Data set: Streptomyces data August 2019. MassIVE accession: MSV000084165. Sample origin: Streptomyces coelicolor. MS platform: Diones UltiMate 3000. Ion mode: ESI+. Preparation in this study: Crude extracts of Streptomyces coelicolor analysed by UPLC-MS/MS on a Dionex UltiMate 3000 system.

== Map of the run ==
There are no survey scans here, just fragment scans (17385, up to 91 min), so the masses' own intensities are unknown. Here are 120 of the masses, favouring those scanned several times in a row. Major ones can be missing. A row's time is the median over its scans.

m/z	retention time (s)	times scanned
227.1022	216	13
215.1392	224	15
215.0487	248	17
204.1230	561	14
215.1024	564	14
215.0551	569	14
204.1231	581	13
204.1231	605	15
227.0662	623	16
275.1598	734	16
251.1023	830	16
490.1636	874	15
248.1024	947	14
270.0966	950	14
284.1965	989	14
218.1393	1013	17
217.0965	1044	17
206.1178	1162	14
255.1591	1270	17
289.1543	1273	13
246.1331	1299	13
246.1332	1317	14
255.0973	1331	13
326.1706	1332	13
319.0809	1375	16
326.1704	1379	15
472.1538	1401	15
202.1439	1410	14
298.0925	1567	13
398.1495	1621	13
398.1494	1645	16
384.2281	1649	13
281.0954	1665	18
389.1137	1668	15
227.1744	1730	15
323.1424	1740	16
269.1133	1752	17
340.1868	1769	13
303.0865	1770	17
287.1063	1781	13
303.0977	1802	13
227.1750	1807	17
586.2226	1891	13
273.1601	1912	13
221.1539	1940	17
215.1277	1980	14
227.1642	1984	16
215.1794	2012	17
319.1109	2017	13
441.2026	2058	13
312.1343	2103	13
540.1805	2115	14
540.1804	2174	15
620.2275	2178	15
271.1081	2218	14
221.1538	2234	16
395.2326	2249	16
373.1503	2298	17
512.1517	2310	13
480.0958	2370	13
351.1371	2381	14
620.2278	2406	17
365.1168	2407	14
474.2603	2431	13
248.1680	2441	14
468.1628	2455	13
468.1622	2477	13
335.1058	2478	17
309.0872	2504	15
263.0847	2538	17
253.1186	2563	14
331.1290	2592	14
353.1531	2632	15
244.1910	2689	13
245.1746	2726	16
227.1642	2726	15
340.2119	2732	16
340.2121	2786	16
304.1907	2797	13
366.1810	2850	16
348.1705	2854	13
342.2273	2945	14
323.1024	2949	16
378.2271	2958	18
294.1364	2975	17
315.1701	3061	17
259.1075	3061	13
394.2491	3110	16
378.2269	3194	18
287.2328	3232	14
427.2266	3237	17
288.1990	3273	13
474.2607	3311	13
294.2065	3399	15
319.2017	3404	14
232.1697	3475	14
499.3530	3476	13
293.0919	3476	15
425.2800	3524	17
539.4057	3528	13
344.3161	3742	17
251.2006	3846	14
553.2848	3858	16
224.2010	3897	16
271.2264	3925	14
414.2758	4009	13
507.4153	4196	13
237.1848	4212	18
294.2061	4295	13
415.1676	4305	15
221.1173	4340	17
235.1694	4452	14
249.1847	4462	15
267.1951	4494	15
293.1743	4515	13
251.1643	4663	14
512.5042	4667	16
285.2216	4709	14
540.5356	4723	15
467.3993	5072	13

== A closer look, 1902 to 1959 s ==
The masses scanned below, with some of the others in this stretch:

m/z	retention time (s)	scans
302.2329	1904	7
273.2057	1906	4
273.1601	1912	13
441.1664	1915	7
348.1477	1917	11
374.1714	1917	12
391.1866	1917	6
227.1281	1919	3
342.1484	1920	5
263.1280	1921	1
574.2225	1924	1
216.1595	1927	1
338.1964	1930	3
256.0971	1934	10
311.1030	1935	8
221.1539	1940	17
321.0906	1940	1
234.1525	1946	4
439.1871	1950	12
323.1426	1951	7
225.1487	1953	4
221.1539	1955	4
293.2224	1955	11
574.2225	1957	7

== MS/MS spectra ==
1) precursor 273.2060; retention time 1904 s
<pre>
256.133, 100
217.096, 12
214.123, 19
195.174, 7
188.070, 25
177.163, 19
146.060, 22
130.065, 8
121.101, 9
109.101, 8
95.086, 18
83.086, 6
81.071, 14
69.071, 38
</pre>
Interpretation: Small ions: 130.065 C9H8N+, 109.101 C8H13+, 95.086 C7H11+, 83.086 C6H11+, 81.071 C6H9+, 69.071 C5H9+. Formula: undetermined. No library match.

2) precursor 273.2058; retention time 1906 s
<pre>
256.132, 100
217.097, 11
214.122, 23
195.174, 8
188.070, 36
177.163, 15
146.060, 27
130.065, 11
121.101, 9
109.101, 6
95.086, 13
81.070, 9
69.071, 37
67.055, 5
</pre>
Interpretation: Small ions: 130.065 C9H8N+, 109.101 C8H13+, 95.086 C7H11+, 81.070 C6H9+, 69.071 C5H9+, 67.055 C5H7+. Formula: undetermined. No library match.

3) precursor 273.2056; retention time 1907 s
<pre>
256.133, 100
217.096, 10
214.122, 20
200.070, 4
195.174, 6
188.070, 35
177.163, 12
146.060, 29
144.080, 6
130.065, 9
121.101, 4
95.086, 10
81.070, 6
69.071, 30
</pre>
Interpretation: Small ions: 144.080 C10H10N+, 130.065 C9H8N+, 95.086 C7H11+, 81.070 C6H9+, 69.071 C5H9+. Formula: undetermined. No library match.

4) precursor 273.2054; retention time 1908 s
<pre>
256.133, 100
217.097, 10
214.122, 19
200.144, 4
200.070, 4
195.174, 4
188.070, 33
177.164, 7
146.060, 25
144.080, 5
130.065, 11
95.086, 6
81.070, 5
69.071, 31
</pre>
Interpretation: Small ions: 130.065 C9H8N+, 95.086 C7H11+, 81.070 C6H9+, 69.071 C5H9+. Formula: undetermined. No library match.

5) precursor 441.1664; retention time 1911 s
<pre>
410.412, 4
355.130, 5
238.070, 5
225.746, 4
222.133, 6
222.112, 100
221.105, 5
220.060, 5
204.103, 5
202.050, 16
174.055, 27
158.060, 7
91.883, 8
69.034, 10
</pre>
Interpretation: Ion formula probably C23H25N2O7+.
Peak assignments:
- 69.034 = C4H5O+
- 158.060 = C10H8NO+
- 174.055 = C10H8NO2+
- 202.050 = C11H8NO3+
- 204.103 = C12H14NO2+
- 220.060 = C11H10NO4+
- 222.112 = C12H16NO3+
- 238.070 = C11H12NO5+
- 355.130 = C19H19N2O5+ (C4H6O2 lost)

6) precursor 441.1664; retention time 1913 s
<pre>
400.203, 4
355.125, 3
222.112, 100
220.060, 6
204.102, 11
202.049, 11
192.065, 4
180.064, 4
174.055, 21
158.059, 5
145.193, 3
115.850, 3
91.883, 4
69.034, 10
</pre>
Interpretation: Ion formula probably C23H25N2O7+.
Peak assignments:
- 69.034 = C4H5O+
- 158.059 = C10H8NO+
- 174.055 = C10H8NO2+
- 202.049 = C11H8NO3+
- 204.102 = C12H14NO2+
- 220.060 = C11H10NO4+
- 222.112 = C12H16NO3+

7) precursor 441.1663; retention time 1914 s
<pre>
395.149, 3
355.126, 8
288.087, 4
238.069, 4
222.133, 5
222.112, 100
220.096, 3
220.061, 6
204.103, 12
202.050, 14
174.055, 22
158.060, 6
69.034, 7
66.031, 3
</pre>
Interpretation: Ion formula probably C23H25N2O7+.
Peak assignments:
- 69.034 = C4H5O+
- 158.060 = C10H8NO+
- 174.055 = C10H8NO2+
- 202.050 = C11H8NO3+
- 204.103 = C12H14NO2+
- 220.061 = C11H10NO4+
- 222.112 = C12H16NO3+
- 355.126 = C19H19N2O5+ (C4H6O2 lost)

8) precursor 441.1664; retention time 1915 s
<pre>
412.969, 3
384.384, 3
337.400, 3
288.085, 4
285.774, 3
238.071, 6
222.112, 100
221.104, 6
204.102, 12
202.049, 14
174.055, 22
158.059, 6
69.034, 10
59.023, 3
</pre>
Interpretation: Ion formula probably C23H25N2O7+.
Peak assignments:
- 69.034 = C4H5O+
- 158.059 = C10H8NO+
- 174.055 = C10H8NO2+
- 202.049 = C11H8NO3+
- 204.102 = C12H14NO2+
- 222.112 = C12H16NO3+
- 238.071 = C11H12NO5+
- 288.085 = C15H14NO5+

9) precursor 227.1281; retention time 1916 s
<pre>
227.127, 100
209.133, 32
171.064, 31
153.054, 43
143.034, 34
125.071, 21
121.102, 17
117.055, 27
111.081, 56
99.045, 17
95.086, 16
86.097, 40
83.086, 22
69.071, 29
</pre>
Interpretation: Mass differences fit C4H8 to 171.064, C5H8O4 to 95.086. Small ions: 121.102 C9H13+, 95.086 C7H11+, 86.097 C5H12N+, 83.086 C6H11+, 69.071 C5H9+. Commonly read as 86.097 (leucine or isoleucine immonium), though other structures fit. Formula: undetermined. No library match.

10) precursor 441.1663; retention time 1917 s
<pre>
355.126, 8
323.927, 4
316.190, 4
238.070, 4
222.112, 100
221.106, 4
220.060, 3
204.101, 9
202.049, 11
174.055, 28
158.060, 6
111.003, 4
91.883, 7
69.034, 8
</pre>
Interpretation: Ion formula probably C23H25N2O7+.
Peak assignments:
- 69.034 = C4H5O+
- 158.060 = C10H8NO+
- 174.055 = C10H8NO2+
- 202.049 = C11H8NO3+
- 204.101 = C12H14NO2+
- 221.106 = C15H13N2+
- 222.112 = C12H16NO3+
- 355.126 = C19H19N2O5+ (C4H6O2 lost)

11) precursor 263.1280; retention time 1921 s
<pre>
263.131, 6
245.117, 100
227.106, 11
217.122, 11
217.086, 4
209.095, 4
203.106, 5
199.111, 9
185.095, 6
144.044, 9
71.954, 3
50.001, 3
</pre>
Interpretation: Ion C15H19O4+, likely [M+H]+ of C15H18O4; structure open.
Peak assignments:
- 185.095 = C13H13O+ (C2H6O3 lost)
- 199.111 = C14H15O+ (CH2O2 + H2O lost)
- 203.106 = C13H15O2+ (C2H4O2 lost)
- 209.095 = C15H13O+ (3 H2O lost)
- 217.086 = C13H13O3+ (C2H6O lost)
- 217.122 = C14H17O2+ (CH2O2 lost)
- 227.106 = C15H15O2+ (2 H2O lost)
- 245.117 = C15H17O3+ (H2O lost)

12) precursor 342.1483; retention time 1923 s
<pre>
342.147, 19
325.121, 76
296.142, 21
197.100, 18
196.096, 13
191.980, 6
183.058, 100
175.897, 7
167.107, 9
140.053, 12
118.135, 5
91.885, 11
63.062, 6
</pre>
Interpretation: Ion C15H24N3O4S+, likely [M+H]+ of C15H23N3O4S; structure open. Likely class: Carboxylic acids and derivatives.
Peak assignments:
- 118.135 = C5H16N3+
- 140.053 = C7H10NS+
- 167.107 = C10H15O2+
- 183.058 = C8H11N2OS+
- 196.096 = C10H14NO3+
- 197.100 = C11H17OS+
- 296.142 = C14H22N3O2S+ (CH2O2 lost)
- 325.121 = C15H21N2O4S+ (NH3 lost)
- 342.147 = C15H24N3O4S+ (precursor)

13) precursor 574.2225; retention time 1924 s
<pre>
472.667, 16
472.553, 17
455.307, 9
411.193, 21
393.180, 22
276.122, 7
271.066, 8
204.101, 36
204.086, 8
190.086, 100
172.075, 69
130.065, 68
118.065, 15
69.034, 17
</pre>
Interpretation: Small ions: 130.065 C9H8N+, 118.065 C8H8N+, 69.034 C4H5O+. Commonly read as 130.065 (indole methylene), though other structures fit. Formula: undetermined. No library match.

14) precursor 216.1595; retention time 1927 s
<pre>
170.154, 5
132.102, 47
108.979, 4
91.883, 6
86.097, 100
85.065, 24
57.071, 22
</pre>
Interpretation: Ion C11H22NO3+, likely [M+H]+ of C11H21NO3; structure open.
Structure candidates for C11H21NO3 [M+H]+, most likely first:
- 0.05 4-methyl-2-(3-methylbutanoylamino)pentanoic acid, CC(C)CC(=O)NC(CC(C)C)C(=O)O (in silico)
- 0.05 4-methyl-2-(2-methylbutanoylamino)pentanoic acid, CCC(C)C(=O)NC(CC(C)C)C(=O)O
- 0.90 none of these
Peak assignments:
- 57.071 = C4H9+
- 85.065 = C5H9O+
- 86.097 = C5H12N+
- 132.102 = C6H14NO2+ (C5H8O lost)
- 170.154 = C10H20NO+ (CH2O2 lost)

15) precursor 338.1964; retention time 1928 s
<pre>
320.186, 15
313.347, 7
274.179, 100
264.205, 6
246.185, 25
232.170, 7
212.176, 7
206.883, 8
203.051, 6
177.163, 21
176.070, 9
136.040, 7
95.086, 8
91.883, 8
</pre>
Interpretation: Ion C18H28NO5+, likely [M+H]+ of C18H27NO5; structure open.
Peak assignments:
- 95.086 = C7H11+
- 136.040 = C7H6NO2+
- 176.070 = C10H10NO2+
- 177.163 = C13H21+
- 232.170 = C15H22NO+
- 246.185 = C16H24NO+ (C2H4O4 lost)
- 274.179 = C17H24NO2+ (CH2O2 + H2O lost)
- 320.186 = C18H26NO4+ (H2O lost)

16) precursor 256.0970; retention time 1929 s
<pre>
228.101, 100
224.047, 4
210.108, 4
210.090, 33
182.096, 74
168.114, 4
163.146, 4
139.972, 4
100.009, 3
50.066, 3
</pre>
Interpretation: Ion C15H14NO3+, likely [M+H]+ of C15H13NO3; structure open.
Structure candidates for C15H13NO3 [M+H]+, most likely first:
- 0.31 O=Cc1ccc2n1C(Cc1ccccc1)C(=O)OC2
- 0.69 none of these
Peak assignments:
- 182.096 = C13H12N+ (C2H2O3 lost)
- 210.090 = C14H12NO+ (CH2O2 lost)
- 228.101 = C14H14NO2+ (CO lost)

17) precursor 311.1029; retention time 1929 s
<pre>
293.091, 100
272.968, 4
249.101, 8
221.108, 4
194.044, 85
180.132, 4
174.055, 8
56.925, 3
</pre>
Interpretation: Ion C17H15N2O4+, likely [M+H]+ of C17H14N2O4; structure open.
Peak assignments:
- 174.055 = C10H8NO2+
- 194.044 = C9H8NO4+
- 221.108 = C15H13N2+ (C2H2O4 lost)
- 249.101 = C16H13N2O+ (CH2O3 lost)
- 293.091 = C17H13N2O3+ (H2O lost)

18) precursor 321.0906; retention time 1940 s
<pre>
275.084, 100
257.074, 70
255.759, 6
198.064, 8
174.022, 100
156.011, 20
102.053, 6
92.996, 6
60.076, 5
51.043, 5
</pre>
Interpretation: Ion C15H17N2O4S+, likely [M+H]+ of C15H16N2O4S; structure open.
Structure candidates for C15H16N2O4S [M+H]+, most likely first:
- 0.19 CC(O)c1nc(C(=O)NC(Cc2ccccc2)C(=O)O)cs1 (in silico)
- 0.81 none of these
Peak assignments:
- 156.011 = C6H6NO2S+
- 174.022 = C6H8NO3S+
- 257.074 = C14H13N2OS+ (CH2O2 + H2O lost)
- 275.084 = C14H15N2O2S+ (CH2O2 lost)

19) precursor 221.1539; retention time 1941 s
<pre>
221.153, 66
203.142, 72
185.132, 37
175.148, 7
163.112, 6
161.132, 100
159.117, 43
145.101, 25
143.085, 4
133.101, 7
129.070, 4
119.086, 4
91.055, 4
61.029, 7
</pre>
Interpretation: Ion C14H21O2+, likely [M+H]+ of C14H20O2; structure open.
Peak assignments:
- 61.029 = C2H5O2+
- 91.055 = C7H7+
- 133.101 = C10H13+ (C4H8O2 lost)
- 143.085 = C11H11+
- 145.101 = C11H13+ (C3H8O2 lost)
- 159.117 = C12H15+ (C2H6O2 lost)
- 161.132 = C12H17+ (C2H4O2 lost)
- 163.112 = C11H15O+ (C3H6O lost)
- 175.148 = C13H19+ (CH2O2 lost)
- 185.132 = C14H17+ (2 H2O lost)
- 203.142 = C14H19O+ (H2O lost)
- 221.153 = C14H21O2+ (precursor)

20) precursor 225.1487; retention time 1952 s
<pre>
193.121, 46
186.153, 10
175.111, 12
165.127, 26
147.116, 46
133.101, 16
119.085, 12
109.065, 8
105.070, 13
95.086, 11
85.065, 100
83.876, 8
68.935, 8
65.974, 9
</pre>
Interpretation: [M+H]+ of C13H20O3; best candidate, uncertain: Methyl jasmonate, CCC=CCC1C(=O)CCC1CC(=O)OC.
Structure candidates for C13H20O3 [M+H]+, most likely first:
- 0.55 Methyl jasmonate, CCC=CCC1C(=O)CCC1CC(=O)OC
- 0.45 none of these
Peak assignments:
- 85.065 = C5H9O+
- 95.086 = C7H11+
- 105.070 = C8H9+
- 109.065 = C7H9O+
- 119.085 = C9H11+
- 133.101 = C10H13+ (C3H8O3 lost)
- 147.116 = C11H15+ (C2H6O3 lost)
- 165.127 = C11H17O+ (C2H4O2 lost)
- 175.111 = C12H15O+
- 193.121 = C12H17O2+ (CH4O lost)

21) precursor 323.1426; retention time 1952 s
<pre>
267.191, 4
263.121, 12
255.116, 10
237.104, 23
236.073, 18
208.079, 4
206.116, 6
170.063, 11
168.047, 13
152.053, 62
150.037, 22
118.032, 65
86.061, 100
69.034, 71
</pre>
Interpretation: Ion formula probably C16H23N2O3S+.
Peak assignments:
- 69.034 = C4H5O+
- 86.061 = C4H8NO+
- 118.032 = C4H8NOS+
- 150.037 = C8H8NS+
- 152.053 = C8H10NS+
- 168.047 = C8H10NOS+
- 170.063 = C8H12NOS+
- 206.116 = C12H16NO2+
- 208.079 = C11H14NOS+
- 236.073 = C12H14NO2S+ (C4H9NO lost)
- 237.104 = C12H17N2OS+ (C4H6O2 lost)
- 255.116 = C12H19N2O2S+ (C4H4O lost)
- 263.121 = C14H19N2OS+ (C2H4O2 lost)

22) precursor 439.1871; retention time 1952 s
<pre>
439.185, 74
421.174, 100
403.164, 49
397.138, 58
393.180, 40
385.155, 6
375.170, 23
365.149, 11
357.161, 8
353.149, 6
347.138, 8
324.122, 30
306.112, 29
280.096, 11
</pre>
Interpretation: Ion formula probably C24H27N2O6+.
Peak assignments:
- 280.096 = C17H14NO3+
- 306.112 = C19H16NO3+
- 324.122 = C19H18NO4+
- 347.138 = C21H19N2O3+ (C3H8O3 lost)
- 353.149 = C20H21N2O4+ (C4H6O2 lost)
- 357.161 = C23H21N2O2+
- 365.149 = C21H21N2O4+ (C3H6O2 lost)
- 375.170 = C23H23N2O3+ (CH2O2 + H2O lost)
- 385.155 = C24H21N2O3+ (3 H2O lost)
- 393.180 = C23H25N2O4+ (CH2O2 lost)
- 397.138 = C21H21N2O6+ (C3H6 lost)
- 403.164 = C24H23N2O4+ (2 H2O lost)
- 421.174 = C24H25N2O5+ (H2O lost)
- 439.185 = C24H27N2O6+ (precursor)

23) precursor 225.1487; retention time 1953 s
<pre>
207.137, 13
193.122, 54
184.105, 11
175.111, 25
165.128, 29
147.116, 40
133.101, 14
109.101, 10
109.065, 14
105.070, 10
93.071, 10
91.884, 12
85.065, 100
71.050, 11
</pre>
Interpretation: Ion formula C13H21O3+; adduct and structure open.
Peak assignments:
- 71.050 = C4H7O+
- 85.065 = C5H9O+
- 93.071 = C7H9+
- 105.070 = C8H9+
- 109.065 = C7H9O+
- 109.101 = C8H13+
- 133.101 = C10H13+ (C3H8O3 lost)
- 147.116 = C11H15+ (C2H6O3 lost)
- 165.128 = C11H17O+ (C2H4O2 lost)
- 175.111 = C12H15O+
- 193.122 = C12H17O2+ (CH4O lost)
- 207.137 = C13H19O2+ (H2O lost)

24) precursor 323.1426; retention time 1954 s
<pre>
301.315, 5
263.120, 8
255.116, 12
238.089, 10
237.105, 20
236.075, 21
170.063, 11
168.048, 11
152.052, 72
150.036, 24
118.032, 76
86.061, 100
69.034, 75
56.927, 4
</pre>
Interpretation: Ion formula probably C16H23N2O3S+.
Peak assignments:
- 69.034 = C4H5O+
- 86.061 = C4H8NO+
- 118.032 = C4H8NOS+
- 150.036 = C8H8NS+
- 152.052 = C8H10NS+
- 168.048 = C8H10NOS+
- 170.063 = C8H12NOS+
- 236.075 = C12H14NO2S+ (C4H9NO lost)
- 237.105 = C12H17N2OS+ (C4H6O2 lost)
- 238.089 = C12H16NO2S+ (C4H7NO lost)
- 255.116 = C12H19N2O2S+ (C4H4O lost)
- 263.120 = C14H19N2OS+ (C2H4O2 lost)

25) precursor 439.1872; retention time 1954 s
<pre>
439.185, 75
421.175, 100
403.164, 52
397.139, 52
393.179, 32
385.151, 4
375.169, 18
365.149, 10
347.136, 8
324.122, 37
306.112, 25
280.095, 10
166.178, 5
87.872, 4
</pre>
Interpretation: Ion formula probably C24H27N2O6+.
Peak assignments:
- 280.095 = C17H14NO3+
- 306.112 = C19H16NO3+
- 324.122 = C19H18NO4+
- 365.149 = C21H21N2O4+ (C3H6O2 lost)
- 375.169 = C23H23N2O3+ (CH2O2 + H2O lost)
- 393.179 = C23H25N2O4+ (CH2O2 lost)
- 397.139 = C21H21N2O6+ (C3H6 lost)
- 403.164 = C24H23N2O4+ (2 H2O lost)
- 421.175 = C24H25N2O5+ (H2O lost)
- 439.185 = C24H27N2O6+ (precursor)

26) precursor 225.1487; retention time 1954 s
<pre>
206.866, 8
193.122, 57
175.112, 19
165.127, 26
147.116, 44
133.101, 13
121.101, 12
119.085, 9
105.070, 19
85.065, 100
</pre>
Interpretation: [M+H]+ of C13H20O3; best candidate, uncertain: Methyl jasmonate, CCC=CCC1C(=O)CCC1CC(=O)OC.
Structure candidates for C13H20O3 [M+H]+, most likely first:
- 0.56 Methyl jasmonate, CCC=CCC1C(=O)CCC1CC(=O)OC
- 0.44 none of these
Peak assignments:
- 85.065 = C5H9O+
- 105.070 = C8H9+
- 119.085 = C9H11+
- 121.101 = C9H13+
- 133.101 = C10H13+ (C3H8O3 lost)
- 147.116 = C11H15+ (C2H6O3 lost)
- 165.127 = C11H17O+ (C2H4O2 lost)
- 175.112 = C12H15O+
- 193.122 = C12H17O2+ (CH4O lost)

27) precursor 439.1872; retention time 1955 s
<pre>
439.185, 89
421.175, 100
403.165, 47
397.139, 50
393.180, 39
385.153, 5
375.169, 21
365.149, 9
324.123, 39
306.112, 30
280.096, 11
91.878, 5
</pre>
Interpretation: Ion formula probably C24H27N2O6+.
Peak assignments:
- 280.096 = C17H14NO3+
- 306.112 = C19H16NO3+
- 324.123 = C19H18NO4+
- 365.149 = C21H21N2O4+ (C3H6O2 lost)
- 375.169 = C23H23N2O3+ (CH2O2 + H2O lost)
- 385.153 = C24H21N2O3+ (3 H2O lost)
- 393.180 = C23H25N2O4+ (CH2O2 lost)
- 397.139 = C21H21N2O6+ (C3H6 lost)
- 403.165 = C24H23N2O4+ (2 H2O lost)
- 421.175 = C24H25N2O5+ (H2O lost)
- 439.185 = C24H27N2O6+ (precursor)

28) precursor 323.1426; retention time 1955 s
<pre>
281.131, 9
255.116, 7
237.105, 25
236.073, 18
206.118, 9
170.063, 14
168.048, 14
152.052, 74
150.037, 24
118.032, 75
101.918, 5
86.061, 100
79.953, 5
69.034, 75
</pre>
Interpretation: Ion formula probably C16H23N2O3S+.
Peak assignments:
- 69.034 = C4H5O+
- 86.061 = C4H8NO+
- 118.032 = C4H8NOS+
- 150.037 = C8H8NS+
- 152.052 = C8H10NS+
- 168.048 = C8H10NOS+
- 170.063 = C8H12NOS+
- 206.118 = C12H16NO2+
- 236.073 = C12H14NO2S+ (C4H9NO lost)
- 237.105 = C12H17N2OS+ (C4H6O2 lost)
- 255.116 = C12H19N2O2S+ (C4H4O lost)
- 281.131 = C14H21N2O2S+ (C2H2O lost)

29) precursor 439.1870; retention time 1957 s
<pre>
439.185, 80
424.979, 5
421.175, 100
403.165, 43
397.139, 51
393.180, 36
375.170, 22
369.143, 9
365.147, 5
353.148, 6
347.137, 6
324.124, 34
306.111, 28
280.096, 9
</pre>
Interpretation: Ion formula probably C24H27N2O6+.
Peak assignments:
- 280.096 = C17H14NO3+
- 306.111 = C19H16NO3+
- 324.124 = C19H18NO4+
- 347.137 = C21H19N2O3+ (C3H8O3 lost)
- 353.148 = C20H21N2O4+ (C4H6O2 lost)
- 365.147 = C21H21N2O4+ (C3H6O2 lost)
- 369.143 = C20H21N2O5+ (C4H6O lost)
- 375.170 = C23H23N2O3+ (CH2O2 + H2O lost)
- 393.180 = C23H25N2O4+ (CH2O2 lost)
- 397.139 = C21H21N2O6+ (C3H6 lost)
- 403.165 = C24H23N2O4+ (2 H2O lost)
- 421.175 = C24H25N2O5+ (H2O lost)
- 439.185 = C24H27N2O6+ (precursor)

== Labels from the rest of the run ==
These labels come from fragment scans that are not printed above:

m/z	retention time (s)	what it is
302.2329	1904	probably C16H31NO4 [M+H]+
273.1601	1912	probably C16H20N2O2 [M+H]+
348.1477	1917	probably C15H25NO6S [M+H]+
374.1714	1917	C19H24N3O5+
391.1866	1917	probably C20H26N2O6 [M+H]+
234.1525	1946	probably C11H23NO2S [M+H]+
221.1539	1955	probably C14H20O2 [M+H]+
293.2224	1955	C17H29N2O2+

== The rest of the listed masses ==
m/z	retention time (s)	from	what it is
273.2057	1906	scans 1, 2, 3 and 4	not assigned
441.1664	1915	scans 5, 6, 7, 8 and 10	tentatively C23H25N2O7+
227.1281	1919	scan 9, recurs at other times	not assigned (perhaps background, or a peak's tail)
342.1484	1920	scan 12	probably C15H23N3O4S [M+H]+
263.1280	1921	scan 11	probably C15H18O4 [M+H]+
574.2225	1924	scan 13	not assigned
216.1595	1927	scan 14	probably C11H21NO3 [M+H]+
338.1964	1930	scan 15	probably C18H27NO5 [M+H]+
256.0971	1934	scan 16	probably C15H13NO3 [M+H]+
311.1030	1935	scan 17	probably C17H14N2O4 [M+H]+
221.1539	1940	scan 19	probably C14H20O2 [M+H]+
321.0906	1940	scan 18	probably C15H16N2O4S [M+H]+
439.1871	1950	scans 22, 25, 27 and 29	tentatively C24H27N2O6+
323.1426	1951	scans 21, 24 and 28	tentatively C16H23N2O3S+
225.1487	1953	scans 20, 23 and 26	tentatively Methyl jasmonate, C13H20O3 [M+H]+
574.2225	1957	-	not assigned